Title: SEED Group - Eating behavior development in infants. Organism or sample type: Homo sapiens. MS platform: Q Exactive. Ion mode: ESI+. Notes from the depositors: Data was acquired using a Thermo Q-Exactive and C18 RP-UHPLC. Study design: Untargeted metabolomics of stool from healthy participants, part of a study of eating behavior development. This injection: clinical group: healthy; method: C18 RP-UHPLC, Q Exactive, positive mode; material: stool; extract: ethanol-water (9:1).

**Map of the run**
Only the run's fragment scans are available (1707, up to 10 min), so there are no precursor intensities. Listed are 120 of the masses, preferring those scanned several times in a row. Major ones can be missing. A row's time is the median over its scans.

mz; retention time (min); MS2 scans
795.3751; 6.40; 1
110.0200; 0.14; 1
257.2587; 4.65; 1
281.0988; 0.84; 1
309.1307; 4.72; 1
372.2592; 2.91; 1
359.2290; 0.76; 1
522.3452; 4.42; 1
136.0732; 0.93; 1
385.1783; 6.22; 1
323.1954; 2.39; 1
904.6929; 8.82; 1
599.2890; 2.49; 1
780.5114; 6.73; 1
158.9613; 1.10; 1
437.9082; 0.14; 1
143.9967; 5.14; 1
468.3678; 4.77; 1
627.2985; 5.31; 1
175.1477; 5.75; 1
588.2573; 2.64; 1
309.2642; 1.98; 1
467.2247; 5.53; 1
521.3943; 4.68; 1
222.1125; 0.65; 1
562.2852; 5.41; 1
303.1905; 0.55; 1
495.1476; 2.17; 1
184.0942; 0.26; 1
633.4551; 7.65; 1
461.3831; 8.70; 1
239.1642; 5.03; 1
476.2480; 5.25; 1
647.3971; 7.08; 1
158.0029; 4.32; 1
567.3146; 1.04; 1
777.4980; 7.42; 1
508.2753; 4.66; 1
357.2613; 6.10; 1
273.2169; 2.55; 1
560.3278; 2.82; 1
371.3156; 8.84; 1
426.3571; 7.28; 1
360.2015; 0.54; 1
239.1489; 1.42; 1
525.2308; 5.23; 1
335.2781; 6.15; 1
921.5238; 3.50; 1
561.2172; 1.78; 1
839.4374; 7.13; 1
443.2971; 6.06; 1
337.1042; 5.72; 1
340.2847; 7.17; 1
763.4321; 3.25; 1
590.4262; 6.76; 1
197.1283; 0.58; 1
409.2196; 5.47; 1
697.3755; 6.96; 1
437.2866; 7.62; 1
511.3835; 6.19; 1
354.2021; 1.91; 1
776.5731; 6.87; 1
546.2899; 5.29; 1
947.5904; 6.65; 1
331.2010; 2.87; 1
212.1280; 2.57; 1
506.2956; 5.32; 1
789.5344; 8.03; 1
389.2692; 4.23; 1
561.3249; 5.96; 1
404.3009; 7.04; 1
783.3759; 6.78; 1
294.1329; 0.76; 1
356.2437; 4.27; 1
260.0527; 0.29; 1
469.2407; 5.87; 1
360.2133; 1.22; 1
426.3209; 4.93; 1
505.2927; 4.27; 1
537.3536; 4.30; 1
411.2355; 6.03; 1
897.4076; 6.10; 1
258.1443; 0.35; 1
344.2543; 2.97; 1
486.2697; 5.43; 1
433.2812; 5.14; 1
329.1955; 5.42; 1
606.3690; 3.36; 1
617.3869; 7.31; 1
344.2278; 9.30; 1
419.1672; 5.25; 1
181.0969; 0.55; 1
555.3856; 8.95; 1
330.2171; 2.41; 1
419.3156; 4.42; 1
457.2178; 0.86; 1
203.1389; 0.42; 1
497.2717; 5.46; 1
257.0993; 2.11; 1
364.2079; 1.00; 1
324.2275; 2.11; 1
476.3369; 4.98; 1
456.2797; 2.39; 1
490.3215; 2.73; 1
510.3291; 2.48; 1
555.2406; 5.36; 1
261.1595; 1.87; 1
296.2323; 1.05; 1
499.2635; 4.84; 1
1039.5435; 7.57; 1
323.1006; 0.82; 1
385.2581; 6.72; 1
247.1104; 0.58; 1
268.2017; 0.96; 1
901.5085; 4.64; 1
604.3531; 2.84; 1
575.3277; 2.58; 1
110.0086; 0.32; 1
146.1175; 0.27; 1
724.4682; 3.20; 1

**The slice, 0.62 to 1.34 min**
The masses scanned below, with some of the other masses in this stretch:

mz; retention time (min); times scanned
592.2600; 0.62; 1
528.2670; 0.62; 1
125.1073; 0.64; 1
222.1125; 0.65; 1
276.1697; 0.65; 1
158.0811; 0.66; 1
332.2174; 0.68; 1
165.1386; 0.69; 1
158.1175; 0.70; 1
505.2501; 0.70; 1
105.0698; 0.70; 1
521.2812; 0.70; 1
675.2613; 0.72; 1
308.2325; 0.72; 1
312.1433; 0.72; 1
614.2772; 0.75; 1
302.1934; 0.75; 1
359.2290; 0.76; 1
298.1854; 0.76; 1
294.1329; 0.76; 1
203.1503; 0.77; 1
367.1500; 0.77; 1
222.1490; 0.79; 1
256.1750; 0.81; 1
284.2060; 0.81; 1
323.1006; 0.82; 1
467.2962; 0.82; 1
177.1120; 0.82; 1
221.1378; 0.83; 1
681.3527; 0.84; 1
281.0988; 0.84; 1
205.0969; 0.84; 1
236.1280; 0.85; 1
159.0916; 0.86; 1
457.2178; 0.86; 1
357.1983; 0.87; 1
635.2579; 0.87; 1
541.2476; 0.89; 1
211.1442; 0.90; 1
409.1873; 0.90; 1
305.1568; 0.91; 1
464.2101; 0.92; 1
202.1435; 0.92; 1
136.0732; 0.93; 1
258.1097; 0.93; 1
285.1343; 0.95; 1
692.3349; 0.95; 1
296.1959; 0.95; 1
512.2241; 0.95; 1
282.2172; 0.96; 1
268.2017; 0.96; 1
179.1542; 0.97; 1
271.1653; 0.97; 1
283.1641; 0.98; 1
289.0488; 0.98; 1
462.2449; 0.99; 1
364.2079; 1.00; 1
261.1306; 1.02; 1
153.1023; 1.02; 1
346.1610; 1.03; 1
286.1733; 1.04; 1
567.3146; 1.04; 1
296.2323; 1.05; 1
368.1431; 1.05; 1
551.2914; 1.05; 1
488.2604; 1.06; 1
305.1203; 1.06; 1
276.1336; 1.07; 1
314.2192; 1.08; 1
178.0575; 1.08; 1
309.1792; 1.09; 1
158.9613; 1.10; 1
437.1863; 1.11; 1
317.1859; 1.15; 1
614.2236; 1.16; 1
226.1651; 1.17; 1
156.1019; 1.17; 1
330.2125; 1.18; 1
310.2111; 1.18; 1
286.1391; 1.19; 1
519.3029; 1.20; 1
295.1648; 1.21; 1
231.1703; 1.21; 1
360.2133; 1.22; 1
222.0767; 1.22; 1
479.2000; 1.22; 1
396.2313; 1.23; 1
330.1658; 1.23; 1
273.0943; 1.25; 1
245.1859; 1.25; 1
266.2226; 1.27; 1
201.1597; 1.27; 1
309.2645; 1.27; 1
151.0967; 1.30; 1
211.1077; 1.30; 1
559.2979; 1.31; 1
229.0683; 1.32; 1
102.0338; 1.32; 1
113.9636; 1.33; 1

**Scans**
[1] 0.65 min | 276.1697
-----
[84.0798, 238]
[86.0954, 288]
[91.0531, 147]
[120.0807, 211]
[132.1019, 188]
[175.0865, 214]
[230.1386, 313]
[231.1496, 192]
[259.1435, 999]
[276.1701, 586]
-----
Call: Ion formula C15H22N3O2+; adduct and structure open. Estimated probability 0.98. Likely class: Carboxylic acids and derivatives.
Ranked candidates for C15H21N3O2 [M+H]+:
3-(4-aminobutyl)-6-benzylpiperazine-2,5-dione, NCCCCC1NC(=O)C(Cc2ccccc2)NC1=O (11%)
other (89%)

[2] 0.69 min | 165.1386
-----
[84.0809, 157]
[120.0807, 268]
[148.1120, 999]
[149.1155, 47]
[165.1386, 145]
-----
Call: Ion formula C10H17N2+; adduct and structure open. Estimated probability 1.00.

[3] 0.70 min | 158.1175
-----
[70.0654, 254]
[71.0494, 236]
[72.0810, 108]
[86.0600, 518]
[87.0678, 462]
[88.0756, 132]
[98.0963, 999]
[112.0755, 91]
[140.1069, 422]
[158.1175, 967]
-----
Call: Ion formula C8H16NO2+; adduct and structure open. Estimated probability 0.99.

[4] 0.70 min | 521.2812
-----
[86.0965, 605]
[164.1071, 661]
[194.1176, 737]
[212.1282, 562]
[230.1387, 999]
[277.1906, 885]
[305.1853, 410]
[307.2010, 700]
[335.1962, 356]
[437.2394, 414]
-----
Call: C22H41N4O10+; most likely C22H40N4O10 as [M+H]+. No structure assigned. Estimated probability 0.91. Likely class: Carboxylic acids and derivatives.

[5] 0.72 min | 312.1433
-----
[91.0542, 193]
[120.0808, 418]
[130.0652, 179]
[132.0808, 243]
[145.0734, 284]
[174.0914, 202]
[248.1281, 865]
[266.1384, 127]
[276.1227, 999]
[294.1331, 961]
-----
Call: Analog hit: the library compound | O=CC(NC(Cc1ccccc1)C(=O)O)C(O)C(O)C(O)CO | [M+H]+ | delta -15.9949 | -O. Ion C15H22NO6+, neutral C15H21NO6. The link is tentative.

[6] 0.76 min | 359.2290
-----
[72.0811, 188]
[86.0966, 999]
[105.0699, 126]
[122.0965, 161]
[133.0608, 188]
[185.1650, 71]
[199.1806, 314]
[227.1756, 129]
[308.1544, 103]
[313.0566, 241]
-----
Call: [M+H]+ of C16H30N4O5; a weak lead is Ile-Leu-Asn, CCC(C)C(N)C(=O)NC(CC(C)C)C(=O)NC(CC(N)=O)C(=O)O or something close to it. Estimated probability 0.50. Likely class: Polypeptides.
Ranked candidates for C16H30N4O5 [M+H]+:
Ile-Leu-Asn, CCC(C)C(N)C(=O)NC(CC(C)C)C(=O)NC(CC(N)=O)C(=O)O (10%)
Leu-Leu-Asn, CC(C)CC(N)C(=O)NC(CC(C)C)C(=O)NC(CC(N)=O)C(=O)O (6%)
Leu-Ile-Asn, CCC(C)C(NC(=O)C(N)CC(C)C)C(=O)NC(CC(N)=O)C(=O)O (5%)
Ile-Ile-Asn, CCC(C)C(N)C(=O)NC(C(=O)NC(CC(N)=O)C(=O)O)C(C)CC (5%)
other (74%)

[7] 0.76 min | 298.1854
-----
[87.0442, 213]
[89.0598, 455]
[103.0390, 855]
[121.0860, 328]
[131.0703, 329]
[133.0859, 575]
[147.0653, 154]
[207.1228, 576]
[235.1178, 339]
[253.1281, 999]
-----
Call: C12H28NO7+; most likely C12H24O7 as [M+NH4]+. No structure assigned. Estimated probability 0.97. Likely class: Carboxylic acids and derivatives.
Ranked candidates for C12H24O7 [M+NH4]+:
CCOC(=O)COCCOCCOCCOCCO (48%)
other (52%)

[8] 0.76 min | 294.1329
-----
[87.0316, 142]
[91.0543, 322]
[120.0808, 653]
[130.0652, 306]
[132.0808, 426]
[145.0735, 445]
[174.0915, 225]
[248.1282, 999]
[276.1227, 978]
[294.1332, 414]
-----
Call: Comes out with scan 5, and the two masses fit one molecule, C15H21NO6, as [M+H]+ there and [M+H-H2O]+ here. That would make the ion C15H20NO5+.

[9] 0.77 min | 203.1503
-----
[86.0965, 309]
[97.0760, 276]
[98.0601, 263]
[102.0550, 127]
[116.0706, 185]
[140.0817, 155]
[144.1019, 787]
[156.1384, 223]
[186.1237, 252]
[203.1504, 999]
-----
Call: C8H19N4O2+; most likely C8H18N4O2 as [M+H]+. No structure assigned. Estimated probability 0.80.

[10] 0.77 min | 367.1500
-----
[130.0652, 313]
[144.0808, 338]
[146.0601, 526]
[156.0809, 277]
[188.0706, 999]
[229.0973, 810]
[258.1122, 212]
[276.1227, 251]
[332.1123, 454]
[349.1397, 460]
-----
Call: [M+H]+ of C17H22N2O7. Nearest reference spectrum 1-beta-D-Glucopyranosyl-L-tryptophan, NC(Cc1cn(C2OC(CO)C(O)C(O)C2O)c2ccccc12)C(=O)O; the fit is partial, so an isomer is as likely. Belongs to Nucleosides, nucleotides, and analogues / Nucleoside and nucleotide analogues.

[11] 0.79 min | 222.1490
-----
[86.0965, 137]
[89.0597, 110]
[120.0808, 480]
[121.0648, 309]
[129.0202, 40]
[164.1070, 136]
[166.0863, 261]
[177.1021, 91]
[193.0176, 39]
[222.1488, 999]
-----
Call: Ion formula C13H20NO2+; adduct and structure open. Estimated probability 0.98.

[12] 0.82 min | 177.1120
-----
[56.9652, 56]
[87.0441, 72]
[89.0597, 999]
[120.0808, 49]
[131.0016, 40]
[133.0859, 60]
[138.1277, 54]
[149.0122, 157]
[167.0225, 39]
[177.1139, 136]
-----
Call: Ion formula C8H17O4+; adduct and structure open. Estimated probability 0.98.

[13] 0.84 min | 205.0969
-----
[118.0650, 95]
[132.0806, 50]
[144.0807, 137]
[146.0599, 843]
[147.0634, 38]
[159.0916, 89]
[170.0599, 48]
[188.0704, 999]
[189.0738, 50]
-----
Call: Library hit: Tryptophan; C11H12N2O2; [M+H]+; NC(Cc1c[nH]c2ccccc12)C(=O)O. Could also be O=C(O)CNCc1c[nH]c2ccccc12. Compound class: Indoles and derivatives.

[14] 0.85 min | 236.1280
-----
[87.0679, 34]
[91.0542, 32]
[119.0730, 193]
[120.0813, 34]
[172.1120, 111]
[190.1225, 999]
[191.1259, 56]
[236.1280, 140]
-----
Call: Ion formula C13H18NO3+; adduct and structure open. Estimated probability 1.00. Likely class: Carboxylic acids and derivatives.

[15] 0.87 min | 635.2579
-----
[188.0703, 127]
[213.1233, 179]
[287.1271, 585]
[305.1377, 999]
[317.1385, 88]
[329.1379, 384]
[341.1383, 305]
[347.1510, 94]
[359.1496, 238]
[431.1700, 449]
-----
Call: Tentative formulas, best first: C32H40N2NaO10+, score 0.08.

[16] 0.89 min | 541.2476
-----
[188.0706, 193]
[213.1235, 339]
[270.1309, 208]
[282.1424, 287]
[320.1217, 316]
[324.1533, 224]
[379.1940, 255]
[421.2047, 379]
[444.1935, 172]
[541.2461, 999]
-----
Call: Best ion formula, uncertain: C22H38N4NaO10+. Estimated probability 0.59.
Ranked candidates for C22H38N4O10 [M+Na]+:
CC(C)CC(NCC(=O)C(O)C(O)C(O)CO)C(=O)NC(CCC(N)=O)C(=O)N1CCCC1C(=O)O (in silico) (7%)
CCC(C)C(NCC(=O)C(O)C(O)C(O)CO)C(=O)NC(CCC(N)=O)C(=O)N1CCCC1C(=O)O (in silico) (4%)
other (89%)

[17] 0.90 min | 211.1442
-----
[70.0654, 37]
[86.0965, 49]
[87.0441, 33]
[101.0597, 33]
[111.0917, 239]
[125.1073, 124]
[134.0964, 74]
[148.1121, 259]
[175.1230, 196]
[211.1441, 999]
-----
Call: Ion formula C11H19N2O2+; adduct and structure open. Estimated probability 1.00.

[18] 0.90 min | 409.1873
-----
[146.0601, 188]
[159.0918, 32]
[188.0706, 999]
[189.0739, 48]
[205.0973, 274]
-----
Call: Elutes with scan 13, and the two masses fit one molecule, C11H12N2O2, as [M+H]+ there and [2M+H]+ here. That would make the ion C22H25N4O4+.

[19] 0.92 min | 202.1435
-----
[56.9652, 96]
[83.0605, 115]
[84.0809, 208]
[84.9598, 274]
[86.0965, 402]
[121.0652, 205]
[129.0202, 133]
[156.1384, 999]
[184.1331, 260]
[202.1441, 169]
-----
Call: C10H20NO3+; most likely C10H19NO3 as [M+H]+. No structure assigned. Estimated probability 0.94. Likely class: Carboxylic acids and derivatives.

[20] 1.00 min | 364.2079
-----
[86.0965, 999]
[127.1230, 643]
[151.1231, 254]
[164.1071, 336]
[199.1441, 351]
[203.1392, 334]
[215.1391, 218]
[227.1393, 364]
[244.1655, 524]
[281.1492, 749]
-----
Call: Best ion formula, uncertain: C15H30N3O7+. Estimated probability 0.69.

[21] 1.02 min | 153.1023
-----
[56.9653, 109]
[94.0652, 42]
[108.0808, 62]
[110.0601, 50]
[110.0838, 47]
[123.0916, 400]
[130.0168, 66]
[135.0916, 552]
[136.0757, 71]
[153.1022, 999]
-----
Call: C8H13N2O+; most likely C8H12N2O as [M+H]+. No structure assigned. Estimated probability 0.81.

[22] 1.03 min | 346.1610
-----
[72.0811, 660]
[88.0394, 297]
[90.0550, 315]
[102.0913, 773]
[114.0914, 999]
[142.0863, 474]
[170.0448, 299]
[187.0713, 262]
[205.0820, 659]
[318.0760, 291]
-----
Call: C14H24N3O7+; most likely C14H23N3O7 as [M+H]+. No structure assigned. Estimated probability 0.97.
Ranked candidates for C14H23N3O7 [M+H]+:
CC(=O)NC(C(=O)NC(CC(=O)O)C(=O)NC(C)C(=O)O)C(C)C (in silico) (12%)
other (88%)

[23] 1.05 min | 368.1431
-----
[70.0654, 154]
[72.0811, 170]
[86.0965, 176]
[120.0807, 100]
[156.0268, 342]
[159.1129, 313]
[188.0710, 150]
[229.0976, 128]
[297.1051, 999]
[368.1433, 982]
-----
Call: Elutes with scan 22, and the two masses fit one molecule, C14H23N3O7, as [M+H]+ there and [M+Na]+ here. That would make the ion C14H23N3NaO7+.

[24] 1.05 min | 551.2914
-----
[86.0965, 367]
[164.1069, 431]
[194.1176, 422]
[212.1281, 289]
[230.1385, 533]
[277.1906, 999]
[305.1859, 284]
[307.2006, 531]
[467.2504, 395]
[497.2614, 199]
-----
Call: Precursor loses 3 H2O to 497.2614. By mass alone: 164.1069 C10H14NO+, 86.0965 C5H12N+. Commonly read as 86.0965 (leucine or isoleucine immonium), though other structures fit.

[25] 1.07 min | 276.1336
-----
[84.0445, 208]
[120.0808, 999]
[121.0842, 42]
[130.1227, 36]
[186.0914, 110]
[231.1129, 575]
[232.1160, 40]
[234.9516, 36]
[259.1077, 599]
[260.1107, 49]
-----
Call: Ion formula C14H18N3O3+; adduct and structure open. Estimated probability 1.00. Likely class: Carboxylic acids and derivatives.

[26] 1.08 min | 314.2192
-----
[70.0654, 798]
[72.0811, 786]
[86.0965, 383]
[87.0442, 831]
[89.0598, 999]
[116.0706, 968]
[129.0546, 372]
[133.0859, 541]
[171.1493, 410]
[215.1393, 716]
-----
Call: By mass alone: 171.1493 C9H19N2O+, 89.0598 C4H9O2+, 87.0442 C4H7O2+, 72.0811 C4H10N+, 70.0654 C4H8N+. Commonly read as 89.0598 (polyethylene glycol unit), 70.0654 (proline immonium), though other structures fit.

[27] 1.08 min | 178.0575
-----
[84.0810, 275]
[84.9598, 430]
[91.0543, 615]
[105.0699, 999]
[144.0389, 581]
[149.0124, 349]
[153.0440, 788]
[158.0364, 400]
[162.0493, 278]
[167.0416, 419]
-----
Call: By mass alone: 105.0699 C8H9+.

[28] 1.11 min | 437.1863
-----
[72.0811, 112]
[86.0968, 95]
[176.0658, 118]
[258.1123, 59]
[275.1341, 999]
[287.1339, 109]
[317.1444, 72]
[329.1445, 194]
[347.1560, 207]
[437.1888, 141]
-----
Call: Tentative formulas, best first: C16H29N4O10+, score 0.19; C18H34N2O6PS+, score 0.13. Precursor loses C6H10O5 to 275.1341. By mass alone: 86.0968 C5H12N+, 72.0811 C4H10N+.

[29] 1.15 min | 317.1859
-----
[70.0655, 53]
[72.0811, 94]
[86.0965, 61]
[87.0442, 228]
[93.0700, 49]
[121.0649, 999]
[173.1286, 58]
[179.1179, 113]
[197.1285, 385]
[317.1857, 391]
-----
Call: Best ion formula, uncertain: C18H25N2O3+. Estimated probability 0.67.

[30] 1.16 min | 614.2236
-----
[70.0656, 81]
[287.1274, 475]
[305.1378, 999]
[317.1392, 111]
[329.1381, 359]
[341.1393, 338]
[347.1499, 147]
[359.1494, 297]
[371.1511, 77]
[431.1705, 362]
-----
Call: Best ion formula, uncertain: C31H36NO12+. Estimated probability 0.61.

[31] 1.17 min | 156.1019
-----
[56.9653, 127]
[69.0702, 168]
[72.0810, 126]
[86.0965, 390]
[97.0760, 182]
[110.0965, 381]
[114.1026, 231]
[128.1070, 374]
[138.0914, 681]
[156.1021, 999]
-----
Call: Ion formula C8H14NO2+; adduct and structure open. Estimated probability 1.00.
Ranked candidates for C8H13NO2 [M+H]+:
Bemegride, CCC1(C)CC(=O)NC(=O)C1 (7%)
3,3-dimethyl-2-oxa-5-azaspiro[3.4]octan-1-one, CC1(C)OC(=O)C12CCCN2 (4%)
other (89%)

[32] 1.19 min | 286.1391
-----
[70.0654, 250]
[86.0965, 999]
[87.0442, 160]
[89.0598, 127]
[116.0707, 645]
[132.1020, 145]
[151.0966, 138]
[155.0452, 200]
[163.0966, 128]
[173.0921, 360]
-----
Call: Ion formula C12H20N3O5+; adduct and structure open. Estimated probability 0.92.

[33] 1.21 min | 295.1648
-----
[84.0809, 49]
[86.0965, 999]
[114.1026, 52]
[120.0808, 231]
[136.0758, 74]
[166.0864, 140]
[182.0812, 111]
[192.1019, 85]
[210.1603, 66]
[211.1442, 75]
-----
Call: Ion formula C15H23N2O4+; adduct and structure open. Estimated probability 1.00. Likely class: Carboxylic acids and derivatives.

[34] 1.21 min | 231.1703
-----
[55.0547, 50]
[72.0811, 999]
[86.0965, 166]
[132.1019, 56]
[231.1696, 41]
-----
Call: C11H23N2O3+; most likely C11H22N2O3 as [M+H]+. No structure assigned. Estimated probability 1.00. Likely class: Carboxylic acids and derivatives.
Ranked candidates for C11H22N2O3 [M+H]+:
Valylleucine, CC(C)CC(NC(=O)C(N)C(C)C)C(=O)O (8%)
ValylIsoleucine, CCC(C)C(NC(=O)C(N)C(C)C)C(=O)O (5%)
other (87%)

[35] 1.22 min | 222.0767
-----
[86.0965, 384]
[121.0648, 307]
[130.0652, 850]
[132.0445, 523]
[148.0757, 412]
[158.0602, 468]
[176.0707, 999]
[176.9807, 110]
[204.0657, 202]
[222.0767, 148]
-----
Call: C11H12NO4+; most likely C11H11NO4 as [M+H]+. No structure assigned. Estimated probability 0.98.

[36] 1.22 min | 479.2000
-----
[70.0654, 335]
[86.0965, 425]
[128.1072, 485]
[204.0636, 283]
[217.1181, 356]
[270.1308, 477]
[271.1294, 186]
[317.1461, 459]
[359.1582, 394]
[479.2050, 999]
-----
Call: Precursor loses C6H10O5 to 317.1461. By mass alone: 128.1072 C7H14NO+, 86.0965 C5H12N+, 70.0654 C4H8N+. Commonly read as 86.0965 (leucine or isoleucine immonium), 70.0654 (proline immonium), though other structures fit.

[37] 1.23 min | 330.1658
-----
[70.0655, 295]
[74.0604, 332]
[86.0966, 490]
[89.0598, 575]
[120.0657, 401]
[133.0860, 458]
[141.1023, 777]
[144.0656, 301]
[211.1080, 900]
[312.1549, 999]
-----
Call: C14H24N3O6+; most likely C14H23N3O6 as [M+H]+. No structure assigned. Estimated probability 0.78.

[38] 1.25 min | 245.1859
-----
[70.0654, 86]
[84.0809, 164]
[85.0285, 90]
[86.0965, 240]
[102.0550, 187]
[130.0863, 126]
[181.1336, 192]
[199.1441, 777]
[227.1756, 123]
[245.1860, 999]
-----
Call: Ion formula C12H25N2O3+; adduct and structure open. Estimated probability 0.99.

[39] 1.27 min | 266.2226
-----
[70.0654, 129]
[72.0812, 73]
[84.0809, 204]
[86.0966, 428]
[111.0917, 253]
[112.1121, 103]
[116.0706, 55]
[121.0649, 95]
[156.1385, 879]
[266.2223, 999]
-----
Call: Best ion formula, uncertain: C15H28N3O+. Estimated probability 0.59.

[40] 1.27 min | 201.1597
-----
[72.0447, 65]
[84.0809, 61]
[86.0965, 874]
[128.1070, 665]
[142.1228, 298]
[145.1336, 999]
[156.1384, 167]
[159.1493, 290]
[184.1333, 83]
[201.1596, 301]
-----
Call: Ion formula C10H21N2O2+; adduct and structure open. Estimated probability 1.00. Likely class: Carboxylic acids and derivatives.

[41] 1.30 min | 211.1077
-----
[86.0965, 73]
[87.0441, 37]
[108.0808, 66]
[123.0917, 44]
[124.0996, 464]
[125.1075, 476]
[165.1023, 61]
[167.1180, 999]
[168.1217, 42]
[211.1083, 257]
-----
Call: C10H15N2O3+; most likely C10H14N2O3 as [M+H]+. No structure assigned. Estimated probability 0.77.

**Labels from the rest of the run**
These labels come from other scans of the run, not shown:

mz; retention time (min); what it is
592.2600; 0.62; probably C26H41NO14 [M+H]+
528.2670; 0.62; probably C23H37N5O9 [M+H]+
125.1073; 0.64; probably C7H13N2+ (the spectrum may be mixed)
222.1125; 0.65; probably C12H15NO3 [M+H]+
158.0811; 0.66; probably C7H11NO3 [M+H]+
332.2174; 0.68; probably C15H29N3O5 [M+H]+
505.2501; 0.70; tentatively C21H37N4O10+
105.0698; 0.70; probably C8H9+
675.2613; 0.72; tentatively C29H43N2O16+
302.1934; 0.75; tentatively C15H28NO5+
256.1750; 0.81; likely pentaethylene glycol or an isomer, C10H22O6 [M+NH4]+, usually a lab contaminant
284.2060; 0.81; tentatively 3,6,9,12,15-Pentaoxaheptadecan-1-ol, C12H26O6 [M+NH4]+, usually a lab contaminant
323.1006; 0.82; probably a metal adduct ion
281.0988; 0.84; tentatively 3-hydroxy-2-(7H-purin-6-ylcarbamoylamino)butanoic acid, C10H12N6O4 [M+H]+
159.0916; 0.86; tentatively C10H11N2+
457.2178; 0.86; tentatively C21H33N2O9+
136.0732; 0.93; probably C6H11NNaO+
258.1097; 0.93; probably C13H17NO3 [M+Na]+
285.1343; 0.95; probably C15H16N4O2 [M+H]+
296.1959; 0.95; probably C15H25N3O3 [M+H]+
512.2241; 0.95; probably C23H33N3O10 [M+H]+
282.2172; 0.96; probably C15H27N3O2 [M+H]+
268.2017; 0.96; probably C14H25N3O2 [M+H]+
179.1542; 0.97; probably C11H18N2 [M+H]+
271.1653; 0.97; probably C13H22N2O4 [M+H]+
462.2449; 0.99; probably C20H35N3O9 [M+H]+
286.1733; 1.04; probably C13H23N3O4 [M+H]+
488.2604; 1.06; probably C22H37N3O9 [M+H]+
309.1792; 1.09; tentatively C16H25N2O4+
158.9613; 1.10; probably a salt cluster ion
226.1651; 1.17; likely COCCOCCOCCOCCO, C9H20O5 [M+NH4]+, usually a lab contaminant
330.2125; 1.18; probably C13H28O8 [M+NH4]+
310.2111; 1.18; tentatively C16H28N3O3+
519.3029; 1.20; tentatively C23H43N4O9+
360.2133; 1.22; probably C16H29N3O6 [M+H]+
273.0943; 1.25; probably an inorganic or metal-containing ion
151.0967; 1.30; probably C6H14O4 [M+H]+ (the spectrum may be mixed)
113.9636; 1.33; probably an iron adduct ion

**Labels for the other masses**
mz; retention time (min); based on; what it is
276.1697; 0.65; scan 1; C15H22N3O2+
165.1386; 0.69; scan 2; C10H17N2+
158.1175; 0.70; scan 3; C8H16NO2+
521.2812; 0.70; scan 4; probably C22H40N4O10 [M+H]+
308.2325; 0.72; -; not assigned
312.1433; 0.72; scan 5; probably C15H21NO6 [M+H]+
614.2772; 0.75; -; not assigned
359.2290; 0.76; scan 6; tentatively Ile-Leu-Asn or an isomer, C16H30N4O5 [M+H]+
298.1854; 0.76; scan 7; probably C12H24O7 [M+NH4]+
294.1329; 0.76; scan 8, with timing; probably [M+H-H2O]+ of the molecule that gives 312.1433 (C15H21NO6)
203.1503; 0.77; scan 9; probably C8H18N4O2 [M+H]+
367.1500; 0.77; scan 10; tentatively 1-beta-D-Glucopyranosyl-L-tryptophan or an isomer, C17H22N2O7 [M+H]+
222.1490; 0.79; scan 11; C13H20NO2+
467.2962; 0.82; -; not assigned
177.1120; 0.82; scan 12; C8H17O4+
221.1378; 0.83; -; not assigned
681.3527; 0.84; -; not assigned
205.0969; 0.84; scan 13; putatively Tryptophan or an isomer, C11H12N2O2 [M+H]+
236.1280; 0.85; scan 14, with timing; probably [M+H]+ of the molecule that gives 258.1097 (C13H17NO3)
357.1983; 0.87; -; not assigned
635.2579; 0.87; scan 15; not assigned
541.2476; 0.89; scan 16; tentatively C22H38N4NaO10+
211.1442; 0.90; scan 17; C11H19N2O2+
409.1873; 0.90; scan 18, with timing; probably [2M+H]+ of the molecule that gives 205.0969 (putatively Tryptophan or an isomer)
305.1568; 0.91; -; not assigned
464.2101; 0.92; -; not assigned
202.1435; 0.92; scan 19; probably C10H19NO3 [M+H]+
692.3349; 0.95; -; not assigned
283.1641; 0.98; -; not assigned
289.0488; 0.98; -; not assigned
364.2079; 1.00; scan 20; tentatively C15H30N3O7+
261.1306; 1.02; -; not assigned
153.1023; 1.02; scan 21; probably C8H12N2O [M+H]+
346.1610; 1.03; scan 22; probably C14H23N3O7 [M+H]+
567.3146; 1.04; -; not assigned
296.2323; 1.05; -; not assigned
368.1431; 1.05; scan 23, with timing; probably [M+Na]+ of the molecule that gives 346.1610 (C14H23N3O7)
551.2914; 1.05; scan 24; not assigned
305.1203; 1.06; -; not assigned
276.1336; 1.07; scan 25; C14H18N3O3+
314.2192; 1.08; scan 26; not assigned
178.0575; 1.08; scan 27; not assigned
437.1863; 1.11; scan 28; not assigned
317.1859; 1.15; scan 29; tentatively C18H25N2O3+
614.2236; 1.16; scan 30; tentatively C31H36NO12+
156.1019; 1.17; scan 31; C8H14NO2+
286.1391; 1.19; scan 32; C12H20N3O5+
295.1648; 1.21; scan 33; C15H23N2O4+
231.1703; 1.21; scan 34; probably C11H22N2O3 [M+H]+
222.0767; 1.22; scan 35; probably C11H11NO4 [M+H]+
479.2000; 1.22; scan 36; not assigned
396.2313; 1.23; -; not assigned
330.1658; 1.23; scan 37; probably C14H23N3O6 [M+H]+
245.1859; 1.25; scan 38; C12H25N2O3+
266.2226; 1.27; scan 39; tentatively C15H28N3O+
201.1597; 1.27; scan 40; C10H21N2O2+
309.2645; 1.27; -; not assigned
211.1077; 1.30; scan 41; probably C10H14N2O3 [M+H]+
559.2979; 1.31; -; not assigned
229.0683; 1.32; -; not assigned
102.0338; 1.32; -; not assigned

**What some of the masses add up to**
- At 0.72 min, 2 masses probably come from one molecule, C15H21NO6: 312.1433 [M+H]+ and 294.1329 [M+H-H2O]+.
- At 0.84 min, 2 masses probably come from one molecule, putatively Tryptophan or an isomer (C11H12N2O2): 205.0969 [M+H]+ and 409.1873 [2M+H]+.
- At 0.93 min, 2 masses probably come from one molecule, C13H17NO3: 258.1097 [M+Na]+ and 236.1280 [M+H]+.
- At 1.03 min, 2 masses probably come from one molecule, C14H23N3O7: 346.1610 [M+H]+ and 368.1431 [M+Na]+.